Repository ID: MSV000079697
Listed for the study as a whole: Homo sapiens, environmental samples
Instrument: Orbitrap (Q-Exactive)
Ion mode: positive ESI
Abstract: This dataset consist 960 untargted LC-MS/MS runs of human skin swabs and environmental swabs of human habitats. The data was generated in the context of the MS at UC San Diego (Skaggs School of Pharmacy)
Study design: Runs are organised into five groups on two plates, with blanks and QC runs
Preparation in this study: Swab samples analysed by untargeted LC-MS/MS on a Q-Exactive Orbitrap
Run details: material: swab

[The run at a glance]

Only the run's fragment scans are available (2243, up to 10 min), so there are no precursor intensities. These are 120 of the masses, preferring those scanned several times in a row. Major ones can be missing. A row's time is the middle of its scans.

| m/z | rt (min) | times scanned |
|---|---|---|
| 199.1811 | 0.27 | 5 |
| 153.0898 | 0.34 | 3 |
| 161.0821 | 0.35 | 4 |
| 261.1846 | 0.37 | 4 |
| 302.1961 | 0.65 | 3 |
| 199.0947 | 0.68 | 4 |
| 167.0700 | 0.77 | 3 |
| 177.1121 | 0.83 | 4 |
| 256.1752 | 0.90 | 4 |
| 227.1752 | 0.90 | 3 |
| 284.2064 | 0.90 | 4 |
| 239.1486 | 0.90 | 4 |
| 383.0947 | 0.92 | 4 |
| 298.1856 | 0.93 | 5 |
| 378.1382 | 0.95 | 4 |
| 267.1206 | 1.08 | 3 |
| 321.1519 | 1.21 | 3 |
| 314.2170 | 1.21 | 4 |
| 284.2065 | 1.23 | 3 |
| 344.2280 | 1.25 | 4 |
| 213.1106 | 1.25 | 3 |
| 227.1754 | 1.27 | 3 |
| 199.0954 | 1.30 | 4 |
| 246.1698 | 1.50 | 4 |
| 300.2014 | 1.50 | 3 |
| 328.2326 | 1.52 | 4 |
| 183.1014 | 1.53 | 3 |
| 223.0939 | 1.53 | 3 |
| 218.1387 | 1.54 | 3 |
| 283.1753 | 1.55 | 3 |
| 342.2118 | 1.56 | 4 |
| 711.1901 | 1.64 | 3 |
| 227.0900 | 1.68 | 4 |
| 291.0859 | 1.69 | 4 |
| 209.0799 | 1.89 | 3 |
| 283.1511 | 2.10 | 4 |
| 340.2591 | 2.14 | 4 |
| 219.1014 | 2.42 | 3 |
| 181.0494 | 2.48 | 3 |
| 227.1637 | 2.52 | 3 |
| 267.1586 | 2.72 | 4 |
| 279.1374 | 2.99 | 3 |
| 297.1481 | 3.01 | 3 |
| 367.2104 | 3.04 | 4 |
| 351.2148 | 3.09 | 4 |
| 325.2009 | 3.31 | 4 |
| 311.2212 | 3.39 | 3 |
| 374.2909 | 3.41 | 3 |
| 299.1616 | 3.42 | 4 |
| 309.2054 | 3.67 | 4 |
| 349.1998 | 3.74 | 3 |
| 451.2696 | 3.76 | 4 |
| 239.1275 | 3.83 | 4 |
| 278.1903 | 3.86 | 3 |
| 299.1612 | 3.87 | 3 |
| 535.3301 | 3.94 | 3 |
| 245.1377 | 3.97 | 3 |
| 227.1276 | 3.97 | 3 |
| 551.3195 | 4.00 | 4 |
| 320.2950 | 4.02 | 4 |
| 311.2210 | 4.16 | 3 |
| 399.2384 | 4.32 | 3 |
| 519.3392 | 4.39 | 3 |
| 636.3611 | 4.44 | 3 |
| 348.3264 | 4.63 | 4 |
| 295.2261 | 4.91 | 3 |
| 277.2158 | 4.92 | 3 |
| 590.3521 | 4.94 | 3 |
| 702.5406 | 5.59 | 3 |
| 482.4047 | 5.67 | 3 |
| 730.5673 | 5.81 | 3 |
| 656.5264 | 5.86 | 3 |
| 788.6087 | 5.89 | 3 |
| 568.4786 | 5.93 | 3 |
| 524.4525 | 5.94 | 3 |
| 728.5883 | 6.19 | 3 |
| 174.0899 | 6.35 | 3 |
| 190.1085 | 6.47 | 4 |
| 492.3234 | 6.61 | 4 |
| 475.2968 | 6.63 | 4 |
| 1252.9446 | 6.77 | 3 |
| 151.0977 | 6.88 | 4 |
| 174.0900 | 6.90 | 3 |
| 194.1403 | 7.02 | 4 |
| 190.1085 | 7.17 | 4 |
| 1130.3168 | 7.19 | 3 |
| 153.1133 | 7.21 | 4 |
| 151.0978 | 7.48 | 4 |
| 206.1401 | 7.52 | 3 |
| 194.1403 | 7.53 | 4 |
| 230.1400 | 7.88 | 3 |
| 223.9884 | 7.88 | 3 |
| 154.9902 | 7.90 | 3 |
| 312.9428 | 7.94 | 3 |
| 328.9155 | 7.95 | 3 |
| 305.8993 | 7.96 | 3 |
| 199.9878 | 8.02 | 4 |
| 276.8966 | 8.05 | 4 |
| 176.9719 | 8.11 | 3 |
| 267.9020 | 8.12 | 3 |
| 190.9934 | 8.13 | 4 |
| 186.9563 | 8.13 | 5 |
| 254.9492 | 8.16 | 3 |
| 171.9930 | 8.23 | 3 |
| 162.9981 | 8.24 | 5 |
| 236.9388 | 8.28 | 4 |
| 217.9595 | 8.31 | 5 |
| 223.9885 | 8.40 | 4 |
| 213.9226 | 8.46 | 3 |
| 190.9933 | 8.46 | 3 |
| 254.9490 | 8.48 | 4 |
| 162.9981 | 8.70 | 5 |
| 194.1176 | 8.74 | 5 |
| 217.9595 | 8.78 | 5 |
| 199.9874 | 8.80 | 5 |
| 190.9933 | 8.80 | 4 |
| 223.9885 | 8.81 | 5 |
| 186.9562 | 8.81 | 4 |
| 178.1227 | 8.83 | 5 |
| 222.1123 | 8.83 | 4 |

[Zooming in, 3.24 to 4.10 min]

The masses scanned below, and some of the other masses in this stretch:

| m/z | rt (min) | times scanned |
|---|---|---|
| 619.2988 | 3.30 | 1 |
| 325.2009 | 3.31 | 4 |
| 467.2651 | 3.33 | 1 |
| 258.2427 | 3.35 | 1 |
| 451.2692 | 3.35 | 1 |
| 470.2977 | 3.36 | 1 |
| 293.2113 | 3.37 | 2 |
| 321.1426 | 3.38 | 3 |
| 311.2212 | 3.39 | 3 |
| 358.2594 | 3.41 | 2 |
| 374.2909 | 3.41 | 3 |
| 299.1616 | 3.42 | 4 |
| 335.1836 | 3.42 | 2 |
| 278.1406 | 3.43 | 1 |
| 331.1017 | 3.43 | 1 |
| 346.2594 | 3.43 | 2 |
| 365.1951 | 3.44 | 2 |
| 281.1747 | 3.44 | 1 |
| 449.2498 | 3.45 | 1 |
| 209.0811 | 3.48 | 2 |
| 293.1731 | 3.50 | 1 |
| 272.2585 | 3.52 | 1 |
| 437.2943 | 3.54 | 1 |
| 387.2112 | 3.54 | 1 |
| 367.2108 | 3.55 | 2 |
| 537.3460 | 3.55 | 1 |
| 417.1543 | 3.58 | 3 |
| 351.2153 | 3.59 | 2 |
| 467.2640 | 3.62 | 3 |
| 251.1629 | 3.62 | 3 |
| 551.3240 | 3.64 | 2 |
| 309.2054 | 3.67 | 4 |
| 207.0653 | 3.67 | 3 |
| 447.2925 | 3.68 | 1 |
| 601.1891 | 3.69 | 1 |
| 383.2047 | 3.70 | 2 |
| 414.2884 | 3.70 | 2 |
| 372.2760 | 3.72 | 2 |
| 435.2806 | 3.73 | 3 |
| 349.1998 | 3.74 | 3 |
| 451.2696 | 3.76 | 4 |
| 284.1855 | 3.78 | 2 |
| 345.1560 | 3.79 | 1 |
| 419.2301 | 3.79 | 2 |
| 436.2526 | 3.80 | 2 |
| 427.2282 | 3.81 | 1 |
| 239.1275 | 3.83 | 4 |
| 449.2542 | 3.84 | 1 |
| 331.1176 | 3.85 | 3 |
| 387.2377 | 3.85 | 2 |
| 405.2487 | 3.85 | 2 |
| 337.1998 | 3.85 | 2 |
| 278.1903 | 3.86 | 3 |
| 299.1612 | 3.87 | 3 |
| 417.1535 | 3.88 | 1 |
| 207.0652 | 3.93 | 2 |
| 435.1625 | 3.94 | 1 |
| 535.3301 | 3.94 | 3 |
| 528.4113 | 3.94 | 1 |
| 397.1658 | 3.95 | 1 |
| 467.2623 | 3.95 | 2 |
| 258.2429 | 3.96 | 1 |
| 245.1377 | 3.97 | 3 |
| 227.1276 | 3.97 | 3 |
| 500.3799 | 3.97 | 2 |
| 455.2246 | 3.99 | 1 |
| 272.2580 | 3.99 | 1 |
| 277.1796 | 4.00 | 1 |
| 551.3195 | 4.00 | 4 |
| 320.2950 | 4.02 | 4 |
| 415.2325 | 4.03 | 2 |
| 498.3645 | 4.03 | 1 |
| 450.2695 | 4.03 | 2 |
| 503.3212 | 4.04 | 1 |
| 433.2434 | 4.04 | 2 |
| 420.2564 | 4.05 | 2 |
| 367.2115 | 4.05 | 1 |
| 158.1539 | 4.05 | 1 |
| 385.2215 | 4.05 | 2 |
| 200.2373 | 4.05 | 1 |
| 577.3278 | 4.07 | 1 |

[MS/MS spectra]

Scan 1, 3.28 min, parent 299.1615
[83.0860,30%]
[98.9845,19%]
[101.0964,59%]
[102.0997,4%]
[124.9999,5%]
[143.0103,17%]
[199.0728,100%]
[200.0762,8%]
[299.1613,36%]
C12H27O6P, [M+H]+: Bis(2-butoxyethyl) hydrogen phosphate or an isomer (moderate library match). CCCCOCCOP(=O)(O)OCCOCCCC.
Peak assignments: 299.1613 C12H28O6P+ precursor; 199.0728 C6H16O5P+; 143.0103 C2H8O5P+; 101.0964 C6H13O+; 98.9845 H4O4P+; 83.0860 C6H11+

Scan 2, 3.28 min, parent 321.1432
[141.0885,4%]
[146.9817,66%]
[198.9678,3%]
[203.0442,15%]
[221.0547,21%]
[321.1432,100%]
Comes out with scan 1, and the two masses fit one molecule, C12H27O6P, as [M+H]+ there and [M+Na]+ here. [M+Na]+ of C12H27O6P, probably Bis(2-butoxyethyl) hydrogen phosphate, CCCCOCCOP(=O)(O)OCCOCCCC. (p = 0.83). Likely class: Organic phosphoric acids and derivatives.
Peak assignments: 321.1432 C12H27NaO6P+ precursor; 221.0547 C6H15NaO5P+; 203.0442 C6H13NaO4P+; 146.9817 C2H5NaO4P+; 141.0885 C6H14NaO2+
Possible structures for C12H27O6P [M+Na]+ (probability): 83% Bis(2-butoxyethyl) hydrogen phosphate, CCCCOCCOP(=O)(O)OCCOCCCC; 17% other

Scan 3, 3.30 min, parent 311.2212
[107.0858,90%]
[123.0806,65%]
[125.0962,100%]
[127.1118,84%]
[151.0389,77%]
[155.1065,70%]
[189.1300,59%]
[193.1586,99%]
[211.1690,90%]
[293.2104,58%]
Ion formula C18H31O4+; adduct and structure open. (p = 1.00).
Peak assignments: 293.2104 C18H29O3+ loss of H2O; 211.1690 C13H23O2+; 193.1586 C13H21O+; 155.1065 C9H15O2+; 151.0389 C8H7O3+; 127.1118 C8H15O+; 125.0962 C8H13O+; 123.0806 C8H11O+; 107.0858 C8H11+

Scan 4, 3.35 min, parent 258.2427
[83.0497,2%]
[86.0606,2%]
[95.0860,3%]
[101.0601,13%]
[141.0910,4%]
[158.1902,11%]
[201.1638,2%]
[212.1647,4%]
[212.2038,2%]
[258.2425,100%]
Likely formula C15H31NO2 ([M+H]+, ion C15H32NO2+). (p = 0.81).
Peak assignments: 258.2425 C15H32NO2+ precursor; 158.1902 C10H24N+; 141.0910 C8H13O2+; 101.0601 C5H9O2+; 95.0860 C7H11+; 86.0606 C4H8NO+; 83.0497 C5H7O+

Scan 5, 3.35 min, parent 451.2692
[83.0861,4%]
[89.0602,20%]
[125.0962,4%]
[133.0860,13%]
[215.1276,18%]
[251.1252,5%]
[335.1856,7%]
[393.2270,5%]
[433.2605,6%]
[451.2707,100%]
Ion C25H39O7+; neutral C25H38O7, RDBE 7; structure open.
Peak assignments: 451.2707 C25H39O7+ precursor; 433.2605 C25H37O6+ loss of H2O; 393.2270 C22H33O6+ loss of C3H6O; 335.1856 C19H27O5+; 215.1276 C11H19O4+; 125.0962 C8H13O+; 83.0861 C6H11+

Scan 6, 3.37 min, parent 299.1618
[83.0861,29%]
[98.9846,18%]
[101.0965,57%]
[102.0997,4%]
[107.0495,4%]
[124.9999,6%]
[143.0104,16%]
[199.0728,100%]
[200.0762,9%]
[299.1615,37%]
Appears at about the same time as scan 2, and together they fit one molecule, C12H27O6P, as [M+Na]+ there and [M+H]+ here. Formula C12H27O6P, ion [M+H]+. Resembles Bis(2-butoxyethyl) hydrogen phosphate (CCCCOCCOP(=O)(O)OCCOCCCC) but not peak for peak; possibly an isomer.
Peak assignments: 299.1615 C12H28O6P+ precursor; 199.0728 C6H16O5P+; 143.0104 C2H8O5P+; 101.0965 C6H13O+; 98.9846 H4O4P+; 83.0861 C6H11+

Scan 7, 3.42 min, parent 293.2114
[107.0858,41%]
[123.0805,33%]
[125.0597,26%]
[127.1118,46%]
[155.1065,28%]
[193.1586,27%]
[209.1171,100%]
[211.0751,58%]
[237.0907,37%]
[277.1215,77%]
Ion formula C18H29O3+; adduct and structure open. (p = 0.99).
Peak assignments: 209.1171 C12H17O3+ loss of C6H12; 193.1586 C13H21O+; 155.1065 C9H15O2+; 127.1118 C8H15O+; 125.0597 C7H9O2+; 123.0805 C8H11O+; 107.0858 C8H11+

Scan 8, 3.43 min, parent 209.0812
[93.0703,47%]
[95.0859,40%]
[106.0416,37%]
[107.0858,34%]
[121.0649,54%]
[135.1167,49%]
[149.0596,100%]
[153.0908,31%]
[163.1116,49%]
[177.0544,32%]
Ion formula C11H13O4+; adduct and structure open. (p = 1.00).
Peak assignments: 177.0544 C10H9O3+ loss of CH4O; 153.0908 C9H13O2+ loss of C2O2; 149.0596 C9H9O2+ loss of C2H4O2; 121.0649 C8H9O+ loss of C3H4O3; 107.0858 C8H11+; 106.0416 C7H6O+•; 95.0859 C7H11+; 93.0703 C7H9+

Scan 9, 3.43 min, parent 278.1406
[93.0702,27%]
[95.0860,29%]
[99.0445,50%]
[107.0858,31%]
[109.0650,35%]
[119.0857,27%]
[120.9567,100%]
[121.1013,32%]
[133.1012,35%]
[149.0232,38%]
By mass alone: 121.1013 C9H13+, 119.0857 C9H11+, 109.0650 C7H9O+, 107.0858 C8H11+, 99.0445 C5H7O2+, 95.0860 C7H11+, 93.0702 C7H9+. No formula scored well. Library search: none.

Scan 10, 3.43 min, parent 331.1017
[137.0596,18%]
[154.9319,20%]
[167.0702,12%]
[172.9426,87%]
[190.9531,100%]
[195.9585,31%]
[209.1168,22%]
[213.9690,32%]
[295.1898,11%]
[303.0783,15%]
No formula scored well. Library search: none.

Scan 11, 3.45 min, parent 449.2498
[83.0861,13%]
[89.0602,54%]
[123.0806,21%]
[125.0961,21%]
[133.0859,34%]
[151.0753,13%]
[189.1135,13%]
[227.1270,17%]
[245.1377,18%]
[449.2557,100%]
By mass alone: 125.0961 C8H13O+, 123.0806 C8H11O+, 89.0602 C4H9O2+, 83.0861 C6H11+. Possible markers: 89.0602 (polyethylene glycol unit). Formula candidates: C23H38NaO7+ 0.11. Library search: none.

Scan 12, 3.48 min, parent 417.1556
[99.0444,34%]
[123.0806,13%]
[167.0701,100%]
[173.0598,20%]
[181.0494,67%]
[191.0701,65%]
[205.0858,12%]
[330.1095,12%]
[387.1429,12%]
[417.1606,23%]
Ion formula C22H25O8+; adduct and structure open. (p = 0.96).
Peak assignments: 387.1429 C21H23O7+ loss of CH2O; 330.1095 C18H18O6+•; 205.0858 C12H13O3+; 191.0701 C11H11O3+; 181.0494 C9H9O4+; 173.0598 C11H9O2+; 167.0701 C9H11O3+; 123.0806 C8H11O+; 99.0444 C5H7O2+

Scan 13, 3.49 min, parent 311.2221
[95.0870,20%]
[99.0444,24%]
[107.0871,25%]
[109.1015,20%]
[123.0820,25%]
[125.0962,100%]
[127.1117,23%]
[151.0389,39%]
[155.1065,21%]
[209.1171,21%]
Ion formula C18H31O4+; adduct and structure open. (p = 1.00).
Peak assignments: 209.1171 C12H17O3+; 155.1065 C9H15O2+; 151.0389 C8H7O3+; 127.1117 C8H15O+; 125.0962 C8H13O+; 109.1015 C8H13+; 99.0444 C5H7O2+

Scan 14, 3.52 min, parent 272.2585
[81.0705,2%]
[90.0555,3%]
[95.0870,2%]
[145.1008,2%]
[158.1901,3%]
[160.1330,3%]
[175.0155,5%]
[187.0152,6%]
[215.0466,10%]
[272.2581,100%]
Best ion formula, uncertain: C16H34NO2+.

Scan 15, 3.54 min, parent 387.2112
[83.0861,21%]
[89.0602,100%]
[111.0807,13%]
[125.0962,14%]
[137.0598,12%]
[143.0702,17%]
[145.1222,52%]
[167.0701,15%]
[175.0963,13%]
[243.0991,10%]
Best ion formula, uncertain: C16H36O8P+. (p = 0.56).
Peak assignments: 243.0991 C8H20O6P+; 175.0963 C8H15O4+; 167.0701 C9H11O3+; 145.1222 C8H17O2+; 143.0702 C7H11O3+; 137.0598 C8H9O2+; 125.0962 C8H13O+; 111.0807 C7H11O+; 89.0602 C4H9O2+; 83.0861 C6H11+
Possible structures for C16H35O8P [M+H]+ (probability): 38% bis[2-(2-butoxyethoxy)ethyl] hydrogen phosphate, CCCCOCCOCCOP(=O)(O)OCCOCCOCCCC; 62% other

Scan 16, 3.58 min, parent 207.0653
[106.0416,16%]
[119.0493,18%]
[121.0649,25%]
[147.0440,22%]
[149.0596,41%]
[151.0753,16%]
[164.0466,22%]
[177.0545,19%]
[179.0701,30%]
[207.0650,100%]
Ion formula C11H11O4+; adduct and structure open. (p = 1.00).
Peak assignments: 207.0650 C11H11O4+ precursor; 179.0701 C10H11O3+ loss of CO; 177.0545 C10H9O3+ loss of CH2O; 164.0466 C9H8O3+•; 151.0753 C9H11O2+ loss of C2O2; 149.0596 C9H9O2+ loss of C2H2O2; 147.0440 C9H7O2+ loss of C2H4O2; 121.0649 C8H9O+ loss of C3H2O3; 119.0493 C8H7O+ loss of C3H4O3; 106.0416 C7H6O+•

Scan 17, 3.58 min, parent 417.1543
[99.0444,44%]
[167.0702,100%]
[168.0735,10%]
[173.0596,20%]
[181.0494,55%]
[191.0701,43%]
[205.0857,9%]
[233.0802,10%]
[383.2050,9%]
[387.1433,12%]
Ion formula C22H25O8+; adduct and structure open. (p = 0.96).
Peak assignments: 387.1433 C21H23O7+ loss of CH2O; 233.0802 C13H13O4+; 205.0857 C12H13O3+; 191.0701 C11H11O3+; 181.0494 C9H9O4+; 173.0596 C11H9O2+; 167.0702 C9H11O3+; 99.0444 C5H7O2+

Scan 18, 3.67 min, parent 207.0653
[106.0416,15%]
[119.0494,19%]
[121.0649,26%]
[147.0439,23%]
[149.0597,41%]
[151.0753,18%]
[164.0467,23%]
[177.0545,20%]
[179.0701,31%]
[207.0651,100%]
Ion formula C11H11O4+; adduct and structure open. (p = 1.00).
Peak assignments: 207.0651 C11H11O4+ precursor; 179.0701 C10H11O3+ loss of CO; 177.0545 C10H9O3+ loss of CH2O; 164.0467 C9H8O3+•; 151.0753 C9H11O2+ loss of C2O2; 149.0597 C9H9O2+ loss of C2H2O2; 147.0439 C9H7O2+ loss of C2H4O2; 121.0649 C8H9O+ loss of C3H2O3; 119.0494 C8H7O+ loss of C3H4O3; 106.0416 C7H6O+•

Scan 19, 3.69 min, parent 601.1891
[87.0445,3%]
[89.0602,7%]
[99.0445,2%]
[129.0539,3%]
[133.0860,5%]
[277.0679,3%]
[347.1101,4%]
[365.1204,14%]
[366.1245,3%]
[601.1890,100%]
Tentatively O=C(OCCOCCO)c1ccccc1C(=O)OCCOCCOC(=O)c1ccccc1C(=O)OCCOCCO (C28H34O13, [M+Na]+). (p = 0.57).
Peak assignments: 601.1890 C28H34NaO13+ precursor; 365.1204 C16H22NaO8+; 347.1101 C16H20NaO7+; 277.0679 C12H14NaO6+; 129.0539 C6H9O3+; 99.0445 C5H7O2+; 89.0602 C4H9O2+; 87.0445 C4H7O2+
Possible structures for C28H34O13 [M+Na]+ (probability): 57% O=C(OCCOCCO)c1ccccc1C(=O)OCCOCCOC(=O)c1ccccc1C(=O)OCCOCCO; 43% other

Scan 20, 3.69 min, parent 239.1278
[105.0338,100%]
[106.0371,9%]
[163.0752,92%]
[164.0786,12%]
Likely formula C13H18O4 ([M+H]+, ion C13H19O4+). (p = 0.97).
Peak assignments: 163.0752 C10H11O2+ loss of C3H8O2; 105.0338 C7H5O+

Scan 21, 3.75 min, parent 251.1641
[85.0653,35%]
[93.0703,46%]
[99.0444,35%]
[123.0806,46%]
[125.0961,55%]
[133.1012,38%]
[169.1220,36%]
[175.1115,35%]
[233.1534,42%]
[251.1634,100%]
Level 3: related to the [M+H-2H2O]+ ion of Dihydroartemisinin, CC1CCC2C(C)C(O)OC3OC4(C)CCC1C32OO4, with +H2 (+2.0157 Da). Ion formula C15H23O3+. The link is tentative.
Peak assignments: 251.1634 C15H23O3+ precursor; 233.1534 C15H21O2+ loss of H2O; 175.1115 C12H15O+ loss of C3H8O2; 125.0961 C8H13O+; 123.0806 C8H11O+; 93.0703 C7H9+; 85.0653 C5H9O+

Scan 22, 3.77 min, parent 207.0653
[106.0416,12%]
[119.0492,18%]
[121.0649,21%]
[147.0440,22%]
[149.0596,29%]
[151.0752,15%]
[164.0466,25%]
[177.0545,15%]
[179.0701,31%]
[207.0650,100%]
Ion formula C11H11O4+; adduct and structure open. (p = 1.00).
Peak assignments: 207.0650 C11H11O4+ precursor; 179.0701 C10H11O3+ loss of CO; 177.0545 C10H9O3+ loss of CH2O; 164.0466 C9H8O3+•; 151.0752 C9H11O2+ loss of C2O2; 149.0596 C9H9O2+ loss of C2H2O2; 147.0440 C9H7O2+ loss of C2H4O2; 121.0649 C8H9O+ loss of C3H2O3; 119.0492 C8H7O+ loss of C3H4O3; 106.0416 C7H6O+•
Possible structures (probability): 7% 4-(hydroxymethyl)-5,7-dimethoxy-3H-2-benzofuran-1-one, COc1cc(OC)c2c(c1CO)COC2=O as [M+H-H2O]+; 4% 5,7-dimethoxy-1-benzofuran-2-carbaldehyde, COc1cc(OC)c2oc(C=O)cc2c1 as [M+H]+; 89% other

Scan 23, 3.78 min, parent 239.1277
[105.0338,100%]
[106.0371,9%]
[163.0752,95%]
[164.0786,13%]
Likely formula C13H18O4 ([M+H]+, ion C13H19O4+). (p = 0.97). Likely class: Benzene and substituted derivatives.
Peak assignments: 163.0752 C10H11O2+ loss of C3H8O2; 105.0338 C7H5O+

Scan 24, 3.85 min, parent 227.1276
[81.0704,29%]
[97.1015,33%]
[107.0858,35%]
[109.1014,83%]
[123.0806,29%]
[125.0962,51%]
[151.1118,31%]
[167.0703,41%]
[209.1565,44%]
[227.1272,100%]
Ion formula C12H19O4+; adduct and structure open. Possibly formed in the source. (p = 0.99).
Peak assignments: 227.1272 C12H19O4+ precursor; 167.0703 C9H11O3+ loss of C3H8O; 151.1118 C10H15O+ loss of C2H4O3; 125.0962 C8H13O+; 123.0806 C8H11O+; 109.1014 C8H13+; 107.0858 C8H11+; 97.1015 C7H13+; 81.0704 C6H9+

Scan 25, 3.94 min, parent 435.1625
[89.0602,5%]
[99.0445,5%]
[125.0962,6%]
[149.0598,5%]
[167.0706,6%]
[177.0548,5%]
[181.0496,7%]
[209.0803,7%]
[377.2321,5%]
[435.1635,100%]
Best ion formula, uncertain: C22H27O9+. This ion alone may not settle the call. (p = 0.62).
Peak assignments: 435.1635 C22H27O9+ precursor; 209.0803 C11H13O4+; 181.0496 C9H9O4+; 177.0548 C10H9O3+; 167.0706 C9H11O3+; 149.0598 C9H9O2+; 125.0962 C8H13O+; 99.0445 C5H7O2+; 89.0602 C4H9O2+

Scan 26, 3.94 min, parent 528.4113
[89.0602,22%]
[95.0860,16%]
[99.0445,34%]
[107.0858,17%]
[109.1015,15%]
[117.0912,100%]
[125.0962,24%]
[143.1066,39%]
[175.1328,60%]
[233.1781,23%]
Best ion formula, uncertain: C26H58NO9+. (p = 0.88). Likely class: Organooxygen compounds. A better scan would help confirm this.
Peak assignments: 233.1781 C15H23NO+•; 175.1328 C9H19O3+; 143.1066 C8H15O2+; 125.0962 C8H13O+; 117.0912 C6H13O2+; 109.1015 C8H13+; 107.0858 C8H11+; 99.0445 C5H7O2+; 95.0860 C7H11+; 89.0602 C4H9O2+

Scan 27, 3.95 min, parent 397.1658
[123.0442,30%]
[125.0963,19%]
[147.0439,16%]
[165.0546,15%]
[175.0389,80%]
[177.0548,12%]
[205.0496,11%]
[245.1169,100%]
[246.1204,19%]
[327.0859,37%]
Best ion formula, uncertain: C23H25O6+. (p = 0.68).
Peak assignments: 327.0859 C18H15O6+ loss of C5H10; 245.1169 C15H17O3+; 205.0496 C11H9O4+; 177.0548 C10H9O3+; 175.0389 C10H7O3+; 165.0546 C9H9O3+; 147.0439 C9H7O2+; 125.0963 C8H13O+; 123.0442 C7H7O2+

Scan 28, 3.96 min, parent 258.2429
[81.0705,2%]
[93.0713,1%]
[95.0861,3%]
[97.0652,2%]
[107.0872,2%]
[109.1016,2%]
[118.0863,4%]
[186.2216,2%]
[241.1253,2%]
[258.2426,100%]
Ion formula C15H32NO2+; adduct and structure open.

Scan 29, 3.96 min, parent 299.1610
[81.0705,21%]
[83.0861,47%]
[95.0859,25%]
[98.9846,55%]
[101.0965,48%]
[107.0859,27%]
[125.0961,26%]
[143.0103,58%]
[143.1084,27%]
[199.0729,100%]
Tentatively 13-Keto-8(14)-Podocarpen-18-oic acid, CC1(C(=O)O)CCCC2(C)C3CCC(=O)C=C3CCC12 (C17H24O3, [M+Na]+). This ion alone may not settle the call. (p = 0.54).
Peak assignments: 199.0729 C11H12NaO2+; 143.0103 C7H4NaO2+; 125.0961 C8H13O+; 107.0859 C8H11+; 101.0965 C6H13O+; 95.0859 C7H11+; 83.0861 C6H11+; 81.0705 C6H9+

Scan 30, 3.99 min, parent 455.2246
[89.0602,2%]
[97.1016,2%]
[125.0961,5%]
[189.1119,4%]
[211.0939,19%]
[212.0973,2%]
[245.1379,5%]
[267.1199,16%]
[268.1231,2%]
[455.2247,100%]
Best ion formula, uncertain: C21H36NaO9+.
Peak assignments: 455.2247 C21H36NaO9+ precursor; 267.1199 C12H20NaO5+; 245.1379 C12H21O5+; 211.0939 C9H16NaO4+; 189.1119 C9H17O4+; 125.0961 C8H13O+; 97.1016 C7H13+; 89.0602 C4H9O2+

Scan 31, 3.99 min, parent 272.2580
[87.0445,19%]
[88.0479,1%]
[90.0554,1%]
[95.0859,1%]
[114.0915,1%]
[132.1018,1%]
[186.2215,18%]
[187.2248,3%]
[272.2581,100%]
[M]+ of C16H34NO2; probably 3-carboxypropyl-decyl-dimethylazanium, CCCCCCCCCC[N+](C)(C)CCCC(=O)O or a near isomer. (p = 0.76). Likely class: Fatty Acyls.
Peak assignments: 272.2581 C16H34NO2+ precursor; 186.2215 C12H28N+ loss of C4H6O2; 132.1018 C6H14NO2+; 114.0915 C6H12NO+; 95.0859 C7H11+; 90.0554 C3H8NO2+; 87.0445 C4H7O2+

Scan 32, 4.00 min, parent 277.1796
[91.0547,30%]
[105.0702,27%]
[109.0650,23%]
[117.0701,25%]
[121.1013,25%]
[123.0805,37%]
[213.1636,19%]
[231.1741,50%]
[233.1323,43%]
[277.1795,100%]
Losses from the precursor: CH2O2 to 231.1741, CH2O2 + H2O to 213.1636. By mass alone: 123.0805 C8H11O+, 121.1013 C9H13+, 117.0701 C9H9+, 109.0650 C7H9O+, 105.0702 C8H9+, 91.0547 C7H7+. Possible markers: 91.0547 (benzyl or tropylium). No formula scored well. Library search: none.

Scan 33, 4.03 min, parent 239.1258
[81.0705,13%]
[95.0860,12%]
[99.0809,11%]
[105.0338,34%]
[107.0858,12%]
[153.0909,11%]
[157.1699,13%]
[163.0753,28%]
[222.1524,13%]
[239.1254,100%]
Best ion formula, uncertain: C11H20NaO4+. The call may need more than this one scan.

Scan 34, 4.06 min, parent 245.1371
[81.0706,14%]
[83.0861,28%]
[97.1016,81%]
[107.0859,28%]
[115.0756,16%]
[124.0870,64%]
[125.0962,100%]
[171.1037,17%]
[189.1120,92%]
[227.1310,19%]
By mass alone: 125.0962 C8H13O+, 124.0870 C6H10N3+, 115.0756 C6H11O2+, 107.0859 C8H11+, 97.1016 C7H13+, 83.0861 C6H11+, 81.0706 C6H9+. Formula candidates: C12H21O5+ 0.17. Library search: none. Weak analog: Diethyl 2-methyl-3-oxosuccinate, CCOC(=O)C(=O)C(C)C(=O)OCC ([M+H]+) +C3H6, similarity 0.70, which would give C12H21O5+.

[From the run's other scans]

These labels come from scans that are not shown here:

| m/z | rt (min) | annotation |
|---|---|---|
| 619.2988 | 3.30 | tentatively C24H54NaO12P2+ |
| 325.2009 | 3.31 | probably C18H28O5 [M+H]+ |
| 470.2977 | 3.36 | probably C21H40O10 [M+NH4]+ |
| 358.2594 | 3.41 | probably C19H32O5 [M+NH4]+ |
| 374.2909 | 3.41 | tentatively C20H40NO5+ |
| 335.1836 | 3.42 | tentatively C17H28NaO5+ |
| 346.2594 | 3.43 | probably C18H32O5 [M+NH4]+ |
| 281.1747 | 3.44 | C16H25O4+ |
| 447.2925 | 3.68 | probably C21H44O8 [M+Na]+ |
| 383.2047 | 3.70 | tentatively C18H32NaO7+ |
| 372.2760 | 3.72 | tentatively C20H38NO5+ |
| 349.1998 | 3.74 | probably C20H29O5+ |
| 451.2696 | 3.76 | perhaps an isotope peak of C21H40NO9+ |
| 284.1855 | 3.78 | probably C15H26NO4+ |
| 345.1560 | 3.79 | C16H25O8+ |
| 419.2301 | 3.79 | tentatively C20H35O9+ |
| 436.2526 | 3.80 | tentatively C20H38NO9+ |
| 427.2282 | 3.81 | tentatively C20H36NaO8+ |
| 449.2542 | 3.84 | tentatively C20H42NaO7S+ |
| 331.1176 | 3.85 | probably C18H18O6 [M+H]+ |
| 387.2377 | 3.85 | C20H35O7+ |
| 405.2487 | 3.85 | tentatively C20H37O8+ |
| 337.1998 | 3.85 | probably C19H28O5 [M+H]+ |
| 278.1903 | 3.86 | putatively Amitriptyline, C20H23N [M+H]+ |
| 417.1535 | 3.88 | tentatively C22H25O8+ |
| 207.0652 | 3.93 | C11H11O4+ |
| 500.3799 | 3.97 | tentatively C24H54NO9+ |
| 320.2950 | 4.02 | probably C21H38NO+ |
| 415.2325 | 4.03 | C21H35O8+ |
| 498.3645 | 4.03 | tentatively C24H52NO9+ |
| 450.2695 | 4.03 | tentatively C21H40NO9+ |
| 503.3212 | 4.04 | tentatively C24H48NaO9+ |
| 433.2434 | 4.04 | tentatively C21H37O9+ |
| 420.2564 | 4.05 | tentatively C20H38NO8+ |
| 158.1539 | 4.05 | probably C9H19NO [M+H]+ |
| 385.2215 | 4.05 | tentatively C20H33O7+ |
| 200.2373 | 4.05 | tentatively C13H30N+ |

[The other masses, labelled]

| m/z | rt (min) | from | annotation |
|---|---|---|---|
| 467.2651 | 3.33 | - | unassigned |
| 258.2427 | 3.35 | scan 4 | probably C15H31NO2 [M+H]+ |
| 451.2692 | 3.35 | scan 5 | C25H39O7+ |
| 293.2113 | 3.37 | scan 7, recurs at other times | C18H29O3+ (perhaps background, or a peak's tail) |
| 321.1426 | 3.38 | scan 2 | likely Bis(2-butoxyethyl) hydrogen phosphate, C12H27O6P [M+Na]+, usually a lab contaminant |
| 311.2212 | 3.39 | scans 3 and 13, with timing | probably [M+H-H2O]+ of the molecule that gives 346.2594 (C18H32O5) |
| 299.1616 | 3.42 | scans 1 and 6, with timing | probably [M+H]+ of the molecule that gives 321.1426 (likely Bis(2-butoxyethyl) hydrogen phosphate), usually a lab contaminant |
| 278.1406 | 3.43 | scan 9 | unassigned |
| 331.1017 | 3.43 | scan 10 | unassigned |
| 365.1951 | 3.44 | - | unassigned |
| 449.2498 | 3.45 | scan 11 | unassigned |
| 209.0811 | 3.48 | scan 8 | C11H13O4+ |
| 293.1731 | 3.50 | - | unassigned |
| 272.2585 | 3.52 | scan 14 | tentatively C16H34NO2+ |
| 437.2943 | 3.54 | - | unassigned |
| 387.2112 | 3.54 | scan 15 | tentatively C16H36O8P+ |
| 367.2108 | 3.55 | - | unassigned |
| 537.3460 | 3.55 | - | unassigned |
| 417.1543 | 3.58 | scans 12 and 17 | C22H25O8+ |
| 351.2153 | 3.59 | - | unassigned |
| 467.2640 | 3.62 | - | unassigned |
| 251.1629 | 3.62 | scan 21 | C15H23O3+ |
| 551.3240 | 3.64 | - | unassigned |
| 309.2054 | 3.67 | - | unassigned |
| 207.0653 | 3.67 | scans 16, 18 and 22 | C11H11O4+ |
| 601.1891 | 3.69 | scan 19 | tentatively O=C(OCCOCCO)c1ccccc1C(=O)OCCOCCOC(=O)c1ccccc1C(=O)OCCOCCO, C28H34O13 [M+Na]+, usually a lab contaminant |
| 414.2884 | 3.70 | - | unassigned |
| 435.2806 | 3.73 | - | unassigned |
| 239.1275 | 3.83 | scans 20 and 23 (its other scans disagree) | probably C13H18O4 [M+H]+ |
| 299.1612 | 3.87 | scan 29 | tentatively 13-Keto-8(14)-Podocarpen-18-oic acid, C17H24O3 [M+Na]+ |
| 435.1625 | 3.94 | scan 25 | tentatively C22H27O9+ |
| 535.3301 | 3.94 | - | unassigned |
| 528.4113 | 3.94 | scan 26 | tentatively C26H58NO9+ |
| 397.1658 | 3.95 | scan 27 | tentatively C23H25O6+ |
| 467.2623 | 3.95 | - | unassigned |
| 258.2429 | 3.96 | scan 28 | probably C15H32NO2+ |
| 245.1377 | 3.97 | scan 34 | unassigned |
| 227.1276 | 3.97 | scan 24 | C12H19O4+ |
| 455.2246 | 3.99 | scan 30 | tentatively C21H36NaO9+ |
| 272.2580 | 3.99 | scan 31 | likely 3-carboxypropyl-decyl-dimethylazanium or an isomer, C16H34NO2 [M]+, usually a lab contaminant |
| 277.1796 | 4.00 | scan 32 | unassigned |
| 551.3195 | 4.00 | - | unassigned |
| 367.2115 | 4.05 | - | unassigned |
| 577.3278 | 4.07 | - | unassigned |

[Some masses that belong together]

- At 3.38 min, 2 masses probably come from one molecule, likely Bis(2-butoxyethyl) hydrogen phosphate (C12H27O6P), usually a lab contaminant: 321.1426 [M+Na]+ and 299.1616 [M+H]+.
- At 3.43 min, 2 masses probably come from one molecule, C18H32O5: 346.2594 [M+NH4]+ and 311.2212 [M+H-H2O]+.